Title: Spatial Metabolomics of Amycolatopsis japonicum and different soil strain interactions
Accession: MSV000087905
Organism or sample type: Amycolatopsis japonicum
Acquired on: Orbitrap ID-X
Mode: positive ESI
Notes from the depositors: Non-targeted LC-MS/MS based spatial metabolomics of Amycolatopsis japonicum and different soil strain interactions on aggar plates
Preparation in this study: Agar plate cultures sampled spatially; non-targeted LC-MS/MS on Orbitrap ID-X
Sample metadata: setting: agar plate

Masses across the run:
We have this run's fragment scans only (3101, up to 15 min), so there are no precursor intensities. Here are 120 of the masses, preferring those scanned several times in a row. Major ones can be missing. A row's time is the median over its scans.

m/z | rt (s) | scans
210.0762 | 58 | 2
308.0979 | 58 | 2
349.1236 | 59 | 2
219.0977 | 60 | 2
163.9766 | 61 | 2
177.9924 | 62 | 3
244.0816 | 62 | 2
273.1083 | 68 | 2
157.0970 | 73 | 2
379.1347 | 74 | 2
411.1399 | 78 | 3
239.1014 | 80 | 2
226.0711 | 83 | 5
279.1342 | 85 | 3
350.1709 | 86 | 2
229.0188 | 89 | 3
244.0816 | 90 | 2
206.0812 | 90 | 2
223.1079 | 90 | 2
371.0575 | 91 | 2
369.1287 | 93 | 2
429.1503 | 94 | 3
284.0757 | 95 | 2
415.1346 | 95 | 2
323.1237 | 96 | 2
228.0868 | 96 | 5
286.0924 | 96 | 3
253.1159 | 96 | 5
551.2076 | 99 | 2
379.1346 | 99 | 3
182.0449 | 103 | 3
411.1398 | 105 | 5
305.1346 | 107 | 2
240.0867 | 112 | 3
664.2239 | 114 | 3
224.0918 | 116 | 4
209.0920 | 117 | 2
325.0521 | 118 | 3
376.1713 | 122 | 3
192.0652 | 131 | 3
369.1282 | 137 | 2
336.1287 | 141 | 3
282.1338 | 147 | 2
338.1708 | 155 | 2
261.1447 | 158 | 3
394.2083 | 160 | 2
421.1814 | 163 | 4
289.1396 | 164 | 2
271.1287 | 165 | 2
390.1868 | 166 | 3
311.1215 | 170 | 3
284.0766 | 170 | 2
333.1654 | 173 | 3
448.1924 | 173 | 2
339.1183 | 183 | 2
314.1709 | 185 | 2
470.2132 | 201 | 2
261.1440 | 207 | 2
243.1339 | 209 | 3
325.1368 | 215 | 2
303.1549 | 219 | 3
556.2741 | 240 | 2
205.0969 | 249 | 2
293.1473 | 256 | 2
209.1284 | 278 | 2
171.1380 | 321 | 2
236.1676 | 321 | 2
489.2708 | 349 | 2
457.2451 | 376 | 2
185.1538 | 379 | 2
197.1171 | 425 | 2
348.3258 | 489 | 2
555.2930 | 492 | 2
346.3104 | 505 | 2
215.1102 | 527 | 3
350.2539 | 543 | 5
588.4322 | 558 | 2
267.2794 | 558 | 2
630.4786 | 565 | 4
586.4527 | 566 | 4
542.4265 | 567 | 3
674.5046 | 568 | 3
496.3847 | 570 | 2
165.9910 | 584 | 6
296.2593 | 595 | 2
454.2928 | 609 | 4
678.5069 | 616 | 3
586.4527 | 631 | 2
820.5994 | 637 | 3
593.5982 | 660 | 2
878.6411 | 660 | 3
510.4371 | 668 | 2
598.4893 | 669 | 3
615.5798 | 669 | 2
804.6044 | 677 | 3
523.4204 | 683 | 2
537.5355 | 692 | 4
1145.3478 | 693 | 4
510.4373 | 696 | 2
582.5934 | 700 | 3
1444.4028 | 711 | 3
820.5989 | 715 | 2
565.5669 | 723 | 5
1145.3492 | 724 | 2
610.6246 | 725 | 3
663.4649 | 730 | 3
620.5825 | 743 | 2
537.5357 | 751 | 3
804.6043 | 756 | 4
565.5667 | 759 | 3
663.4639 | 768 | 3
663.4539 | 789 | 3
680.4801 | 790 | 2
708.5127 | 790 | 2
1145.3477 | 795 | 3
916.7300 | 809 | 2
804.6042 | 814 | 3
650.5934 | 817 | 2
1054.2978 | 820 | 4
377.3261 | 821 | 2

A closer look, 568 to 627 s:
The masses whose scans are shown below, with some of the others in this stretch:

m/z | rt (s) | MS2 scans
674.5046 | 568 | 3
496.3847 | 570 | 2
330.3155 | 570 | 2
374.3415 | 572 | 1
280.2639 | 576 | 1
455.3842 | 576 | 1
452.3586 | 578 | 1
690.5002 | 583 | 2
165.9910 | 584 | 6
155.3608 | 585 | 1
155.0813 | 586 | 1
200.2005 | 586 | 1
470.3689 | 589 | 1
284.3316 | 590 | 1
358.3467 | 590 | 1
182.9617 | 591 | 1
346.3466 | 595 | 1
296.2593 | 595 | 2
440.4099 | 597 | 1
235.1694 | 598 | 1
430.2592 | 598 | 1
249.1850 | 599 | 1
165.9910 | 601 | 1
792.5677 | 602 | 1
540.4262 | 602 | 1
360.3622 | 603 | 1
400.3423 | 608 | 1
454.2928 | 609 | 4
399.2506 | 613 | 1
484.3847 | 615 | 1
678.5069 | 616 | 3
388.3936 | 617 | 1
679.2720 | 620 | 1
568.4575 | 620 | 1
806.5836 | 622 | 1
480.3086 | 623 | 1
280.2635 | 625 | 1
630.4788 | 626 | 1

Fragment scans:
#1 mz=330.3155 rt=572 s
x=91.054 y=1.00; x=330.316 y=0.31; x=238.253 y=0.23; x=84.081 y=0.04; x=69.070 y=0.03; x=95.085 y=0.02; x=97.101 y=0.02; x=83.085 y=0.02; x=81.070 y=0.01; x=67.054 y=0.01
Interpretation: Composition C23H40N+; not identified further.
Annotated peaks: m/z 84.081 C5H10N+; m/z 91.054 C7H7+; m/z 238.253 C16H32N+ loss of C7H8; m/z 330.316 precursor

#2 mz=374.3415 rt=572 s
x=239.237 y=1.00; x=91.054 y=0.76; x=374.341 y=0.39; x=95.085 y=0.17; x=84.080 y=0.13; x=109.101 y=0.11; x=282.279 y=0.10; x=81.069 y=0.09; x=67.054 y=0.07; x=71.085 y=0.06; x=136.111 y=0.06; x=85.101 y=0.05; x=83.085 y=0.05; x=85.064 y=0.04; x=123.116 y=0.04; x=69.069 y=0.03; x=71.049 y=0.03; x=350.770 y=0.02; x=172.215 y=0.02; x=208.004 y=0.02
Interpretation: C25H44NO+; most likely C25H44NO as [M]+. No structure assigned. Class: Benzene and substituted derivatives.
Annotated peaks: m/z 67.054 C5H7+; m/z 71.085 C5H11+; m/z 81.069 C6H9+; m/z 83.085 C6H11+; m/z 84.080 C5H10N+; m/z 85.064 C5H9O+; m/z 85.101 C6H13+; m/z 91.054 C7H7+; m/z 95.085 C7H11+; m/z 109.101 C8H13+; m/z 123.116 C9H15+; m/z 136.111 C9H14N+; m/z 239.237 C16H31O+; m/z 282.279 C18H36NO+ loss of C7H8; m/z 374.341 precursor
Candidates for C25H44NO [M]+, with the chance of each: CCCCCCCCCCCC(=O)CCCC[N+](C)(C)Cc1ccccc1 (in silico) 15%; CCCCCCCCCCCCC(=O)CCC[N+](C)(C)Cc1ccccc1 (in silico) 6%; none of these 79%

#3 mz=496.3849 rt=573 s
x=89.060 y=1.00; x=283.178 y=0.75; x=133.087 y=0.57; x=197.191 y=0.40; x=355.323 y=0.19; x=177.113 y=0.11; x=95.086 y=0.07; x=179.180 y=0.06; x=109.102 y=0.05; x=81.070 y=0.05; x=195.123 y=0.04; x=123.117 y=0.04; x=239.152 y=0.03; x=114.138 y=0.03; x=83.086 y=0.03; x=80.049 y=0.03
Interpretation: Ion formula probably C25H54NO8+. Another ion of the same compound would help confirm this.
Annotated peaks: m/z 81.070 C6H9+; m/z 89.060 C4H9O2+; m/z 95.086 C7H11+; m/z 109.102 C8H13+; m/z 133.087 C6H13O3+; m/z 179.180 C13H23+

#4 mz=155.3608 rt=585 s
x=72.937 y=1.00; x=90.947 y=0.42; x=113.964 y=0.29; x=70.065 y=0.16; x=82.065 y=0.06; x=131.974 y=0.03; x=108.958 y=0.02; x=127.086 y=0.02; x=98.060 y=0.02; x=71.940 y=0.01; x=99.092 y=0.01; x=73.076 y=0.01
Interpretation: No confident formula. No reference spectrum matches.

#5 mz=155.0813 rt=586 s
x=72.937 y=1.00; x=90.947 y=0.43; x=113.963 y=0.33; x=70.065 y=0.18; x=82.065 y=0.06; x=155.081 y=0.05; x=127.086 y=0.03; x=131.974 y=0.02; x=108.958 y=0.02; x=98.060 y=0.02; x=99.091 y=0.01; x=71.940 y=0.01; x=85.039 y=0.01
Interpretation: Ion formula probably C7H11N2O2+. Some main peaks are unassigned, so the spectrum may be mixed.

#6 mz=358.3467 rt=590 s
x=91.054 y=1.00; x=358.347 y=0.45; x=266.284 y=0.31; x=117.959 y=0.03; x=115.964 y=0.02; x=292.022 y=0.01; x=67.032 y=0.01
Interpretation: Ion formula probably C25H44N+. Class: Benzene and substituted derivatives.
Annotated peaks: m/z 91.054 C7H7+; m/z 266.284 C18H36N+ loss of C7H8; m/z 358.347 precursor

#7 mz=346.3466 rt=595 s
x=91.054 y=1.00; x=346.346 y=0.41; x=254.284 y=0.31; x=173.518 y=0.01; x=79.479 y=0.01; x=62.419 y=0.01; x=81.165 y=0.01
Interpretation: Composition C24H44N+; not identified further. Class: Benzene and substituted derivatives.
Annotated peaks: m/z 91.054 C7H7+; m/z 254.284 C17H36N+ loss of C7H8; m/z 346.346 precursor
Candidates, with the chance of each: benzyl-dimethyl-pentadecylazanium, CCCCCCCCCCCCCCC[N+](C)(C)Cc1ccccc1 as [M]+ 39%; N-benzylheptadecan-1-amine, CCCCCCCCCCCCCCCCCNCc1ccccc1 as [M+H]+ 10%; N-benzyl-N-methylhexadecan-1-amine, CCCCCCCCCCCCCCCCN(C)Cc1ccccc1 as [M+H]+ 3%; none of these 48%

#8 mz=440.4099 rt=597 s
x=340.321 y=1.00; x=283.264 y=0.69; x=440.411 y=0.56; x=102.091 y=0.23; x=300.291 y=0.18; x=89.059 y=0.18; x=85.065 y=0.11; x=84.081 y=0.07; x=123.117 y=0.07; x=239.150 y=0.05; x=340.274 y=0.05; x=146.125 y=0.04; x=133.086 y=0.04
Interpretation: C27H54NO3+; most likely C27H53NO3 as [M+H]+. No structure assigned. Class: Fatty Acyls.
Annotated peaks: m/z 84.081 C5H10N+; m/z 85.065 C5H9O+; m/z 102.091 C5H12NO+; m/z 123.117 C9H15+; m/z 283.264 C18H35O2+; m/z 340.321 C21H42NO2+; m/z 440.411 precursor
Candidates for C27H53NO3 [M+H]+, with the chance of each: CCCCCCCCCCCCCCCC(=O)OCCN1C(C)(C)CC(O)CC1(C)C (in silico) 20%; none of these 80%

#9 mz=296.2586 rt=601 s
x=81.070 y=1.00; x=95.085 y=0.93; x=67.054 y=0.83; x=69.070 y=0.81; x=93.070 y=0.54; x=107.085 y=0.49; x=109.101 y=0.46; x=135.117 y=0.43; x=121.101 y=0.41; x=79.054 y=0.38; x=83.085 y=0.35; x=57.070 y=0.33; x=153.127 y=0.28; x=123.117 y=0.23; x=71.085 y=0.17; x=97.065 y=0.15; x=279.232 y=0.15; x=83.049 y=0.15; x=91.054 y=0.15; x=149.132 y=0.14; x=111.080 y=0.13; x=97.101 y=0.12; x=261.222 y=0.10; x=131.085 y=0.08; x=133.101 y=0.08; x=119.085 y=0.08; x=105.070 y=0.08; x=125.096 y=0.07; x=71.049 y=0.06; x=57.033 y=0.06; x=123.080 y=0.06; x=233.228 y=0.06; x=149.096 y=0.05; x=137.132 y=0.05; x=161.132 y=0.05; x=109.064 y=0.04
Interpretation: Composition C18H34NO2+; not identified further.
Annotated peaks: m/z 57.033 C3H5O+; m/z 57.070 C4H9+; m/z 67.054 C5H7+; m/z 69.070 C5H9+; m/z 71.049 C4H7O+; m/z 71.085 C5H11+; m/z 79.054 C6H7+; m/z 81.070 C6H9+; m/z 83.049 C5H7O+; m/z 83.085 C6H11+; m/z 91.054 C7H7+; m/z 93.070 C7H9+; m/z 95.085 C7H11+; m/z 97.065 C6H9O+; m/z 97.101 C7H13+; m/z 105.070 C8H9+; m/z 107.085 C8H11+; m/z 109.101 C8H13+; m/z 111.080 C7H11O+; m/z 119.085 C9H11+; m/z 121.101 C9H13+; m/z 123.080 C8H11O+; m/z 123.117 C9H15+; m/z 125.096 C8H13O+; m/z 131.085 C10H11+; m/z 133.101 C10H13+; m/z 135.117 C10H15+; m/z 137.132 C10H17+; m/z 149.096 C10H13O+; m/z 149.132 C11H17+; m/z 153.127 C10H17O+; m/z 161.132 C12H17+; m/z 261.222 C18H29O+ loss of H2O + NH3; m/z 279.232 C18H31O2+ loss of NH3

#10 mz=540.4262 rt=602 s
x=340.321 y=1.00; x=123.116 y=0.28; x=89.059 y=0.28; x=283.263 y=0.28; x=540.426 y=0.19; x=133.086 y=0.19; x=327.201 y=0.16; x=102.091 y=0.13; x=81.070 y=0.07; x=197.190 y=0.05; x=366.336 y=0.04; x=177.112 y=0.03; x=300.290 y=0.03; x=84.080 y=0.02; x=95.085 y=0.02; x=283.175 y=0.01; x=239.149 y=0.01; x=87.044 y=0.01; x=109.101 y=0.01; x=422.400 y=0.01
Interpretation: C31H58NO6+; most likely C31H57NO6 as [M+H]+. No structure assigned. Class: Fatty Acyls.
Annotated peaks: m/z 81.070 C6H9+; m/z 102.091 C5H12NO+; m/z 123.116 C9H15+; m/z 197.190 C13H25O+; m/z 283.263 C18H35O2+; m/z 340.321 C21H42NO2+; m/z 366.336 C23H44NO2+; m/z 540.426 precursor
Candidates for C31H57NO6 [M+H]+, with the chance of each: CCCCCCCCCCCCCCCC(=O)OCCN1C(C)(C)CC(OC(=O)CCC(=O)O)CC1(C)C (in silico) 23%; none of these 77%

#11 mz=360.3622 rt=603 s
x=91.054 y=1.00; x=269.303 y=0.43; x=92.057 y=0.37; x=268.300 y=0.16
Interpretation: [M]+ of C25H46N: Cetalkonium, CCCCCCCCCCCCCCCC[N+](C)(C)Cc1ccccc1, or an isomer much like it. Class: Benzene and substituted derivatives.
Annotated peaks: m/z 91.054 C7H7+; m/z 268.300 C18H38N+ loss of C7H8

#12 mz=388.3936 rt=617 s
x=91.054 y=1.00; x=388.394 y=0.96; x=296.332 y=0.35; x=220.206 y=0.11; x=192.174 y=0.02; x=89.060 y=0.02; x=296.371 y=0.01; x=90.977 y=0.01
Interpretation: Composition C27H50N+; not identified further. Class: Benzene and substituted derivatives.
Annotated peaks: m/z 91.054 C7H7+; m/z 220.206 C15H26N+; m/z 296.332 C20H42N+ loss of C7H8; m/z 388.394 precursor

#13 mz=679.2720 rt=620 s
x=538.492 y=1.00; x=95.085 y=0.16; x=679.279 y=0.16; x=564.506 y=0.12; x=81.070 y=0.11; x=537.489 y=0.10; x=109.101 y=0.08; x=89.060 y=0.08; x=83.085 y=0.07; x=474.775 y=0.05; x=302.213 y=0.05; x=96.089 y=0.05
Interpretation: By mass alone: 109.101 C8H13+, 95.085 C7H11+, 89.060 C4H9O2+, 83.085 C6H11+, 81.070 C6H9+. No confident formula. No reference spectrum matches.

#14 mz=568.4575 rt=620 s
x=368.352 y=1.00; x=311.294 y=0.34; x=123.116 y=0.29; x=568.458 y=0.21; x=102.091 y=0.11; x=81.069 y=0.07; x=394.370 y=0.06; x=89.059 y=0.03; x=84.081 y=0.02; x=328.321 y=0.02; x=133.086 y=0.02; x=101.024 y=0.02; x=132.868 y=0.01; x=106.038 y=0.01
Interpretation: Composition C33H62NO6+; not identified further. Class: Fatty Acyls.
Annotated peaks: m/z 81.069 C6H9+; m/z 102.091 C5H12NO+; m/z 123.116 C9H15+; m/z 311.294 C20H39O2+; m/z 368.352 C23H46NO2+; m/z 568.458 precursor

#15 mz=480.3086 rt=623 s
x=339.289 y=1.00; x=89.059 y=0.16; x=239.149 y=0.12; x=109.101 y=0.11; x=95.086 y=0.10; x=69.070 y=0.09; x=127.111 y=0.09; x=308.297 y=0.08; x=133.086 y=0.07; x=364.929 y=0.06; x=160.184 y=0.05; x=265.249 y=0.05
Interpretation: LPE 18:1, C23H46NO7P, [M+H]+; lysophosphatidylethanolamine by its class-specific fragments.
Annotated peaks: m/z 69.070 C5H9+; m/z 89.059 C4H9O2+; m/z 95.086 C7H11+; m/z 109.101 C8H13+; m/z 127.111 C8H15O+; m/z 133.086 C6H13O3+; m/z 339.289 C21H39O3+

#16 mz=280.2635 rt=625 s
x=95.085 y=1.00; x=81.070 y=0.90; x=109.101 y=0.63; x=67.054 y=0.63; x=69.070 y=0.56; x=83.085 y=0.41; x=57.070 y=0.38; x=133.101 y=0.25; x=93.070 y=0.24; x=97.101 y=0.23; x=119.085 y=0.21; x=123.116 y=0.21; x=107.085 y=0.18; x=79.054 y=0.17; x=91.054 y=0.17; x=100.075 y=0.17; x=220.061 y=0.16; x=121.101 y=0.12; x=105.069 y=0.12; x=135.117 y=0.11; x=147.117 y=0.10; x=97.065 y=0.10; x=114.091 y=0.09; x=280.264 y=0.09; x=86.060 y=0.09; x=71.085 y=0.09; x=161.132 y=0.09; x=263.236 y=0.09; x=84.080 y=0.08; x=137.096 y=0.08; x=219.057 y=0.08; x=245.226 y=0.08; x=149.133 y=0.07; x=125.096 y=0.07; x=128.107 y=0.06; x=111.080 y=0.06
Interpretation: Composition C18H34NO+; not identified further. Class: Fatty Acyls.
Annotated peaks: m/z 57.070 C4H9+; m/z 67.054 C5H7+; m/z 69.070 C5H9+; m/z 71.085 C5H11+; m/z 79.054 C6H7+; m/z 81.070 C6H9+; m/z 83.085 C6H11+; m/z 84.080 C5H10N+; m/z 86.060 C4H8NO+; m/z 91.054 C7H7+; m/z 93.070 C7H9+; m/z 95.085 C7H11+; m/z 97.065 C6H9O+; m/z 97.101 C7H13+; m/z 100.075 C5H10NO+; m/z 105.069 C8H9+; m/z 107.085 C8H11+; m/z 109.101 C8H13+; m/z 111.080 C7H11O+; m/z 114.091 C6H12NO+; m/z 119.085 C9H11+; m/z 121.101 C9H13+; m/z 123.116 C9H15+; m/z 125.096 C8H13O+; m/z 128.107 C7H14NO+; m/z 133.101 C10H13+; m/z 135.117 C10H15+; m/z 137.096 C9H13O+; m/z 147.117 C11H15+; m/z 245.226 C18H29+ loss of H2O + NH3; m/z 263.236 C18H31O+ loss of NH3; m/z 280.264 precursor

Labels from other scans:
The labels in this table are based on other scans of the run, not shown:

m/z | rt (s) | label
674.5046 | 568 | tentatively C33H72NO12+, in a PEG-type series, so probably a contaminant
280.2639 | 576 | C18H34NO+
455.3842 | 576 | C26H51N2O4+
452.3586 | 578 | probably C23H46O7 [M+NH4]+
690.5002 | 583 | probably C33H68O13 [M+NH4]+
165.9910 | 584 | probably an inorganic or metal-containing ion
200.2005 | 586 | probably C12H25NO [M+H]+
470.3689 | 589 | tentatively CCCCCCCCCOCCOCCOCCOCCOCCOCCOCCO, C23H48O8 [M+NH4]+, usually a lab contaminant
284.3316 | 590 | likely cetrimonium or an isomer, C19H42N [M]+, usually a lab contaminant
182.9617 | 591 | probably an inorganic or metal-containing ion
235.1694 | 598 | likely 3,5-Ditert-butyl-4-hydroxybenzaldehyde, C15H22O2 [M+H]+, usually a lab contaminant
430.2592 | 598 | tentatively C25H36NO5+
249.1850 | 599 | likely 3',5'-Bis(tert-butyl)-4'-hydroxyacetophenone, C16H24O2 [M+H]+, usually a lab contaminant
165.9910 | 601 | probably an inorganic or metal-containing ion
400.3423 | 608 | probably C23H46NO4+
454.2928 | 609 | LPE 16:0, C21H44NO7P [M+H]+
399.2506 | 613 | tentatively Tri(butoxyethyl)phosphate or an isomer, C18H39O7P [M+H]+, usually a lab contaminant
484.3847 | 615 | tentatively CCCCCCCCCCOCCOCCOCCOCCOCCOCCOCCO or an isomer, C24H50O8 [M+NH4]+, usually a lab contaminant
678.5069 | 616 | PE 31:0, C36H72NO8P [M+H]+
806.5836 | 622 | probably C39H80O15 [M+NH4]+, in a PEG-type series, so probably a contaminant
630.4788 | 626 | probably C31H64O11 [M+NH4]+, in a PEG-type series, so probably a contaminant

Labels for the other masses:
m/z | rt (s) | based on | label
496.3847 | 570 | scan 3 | tentatively C25H54NO8+
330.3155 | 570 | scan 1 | C23H40N+
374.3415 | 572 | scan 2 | probably C25H44NO [M]+
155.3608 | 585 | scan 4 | unassigned
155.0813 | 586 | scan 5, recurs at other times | tentatively C7H11N2O2+ (the spectrum may be mixed) (perhaps background, or a peak's tail)
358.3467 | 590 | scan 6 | tentatively C25H44N+
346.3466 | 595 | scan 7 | C24H44N+
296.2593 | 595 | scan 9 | C18H34NO2+
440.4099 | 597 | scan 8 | probably C27H53NO3 [M+H]+
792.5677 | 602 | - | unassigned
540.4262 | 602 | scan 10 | probably C31H57NO6 [M+H]+
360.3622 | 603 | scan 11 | Cetalkonium or an isomer, C25H46N [M]+, usually a lab contaminant
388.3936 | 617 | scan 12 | C27H50N+
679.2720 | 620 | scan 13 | unassigned
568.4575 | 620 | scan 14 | C33H62NO6+
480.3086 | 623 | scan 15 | LPE 18:1, C23H46NO7P [M+H]+
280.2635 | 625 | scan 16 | C18H34NO+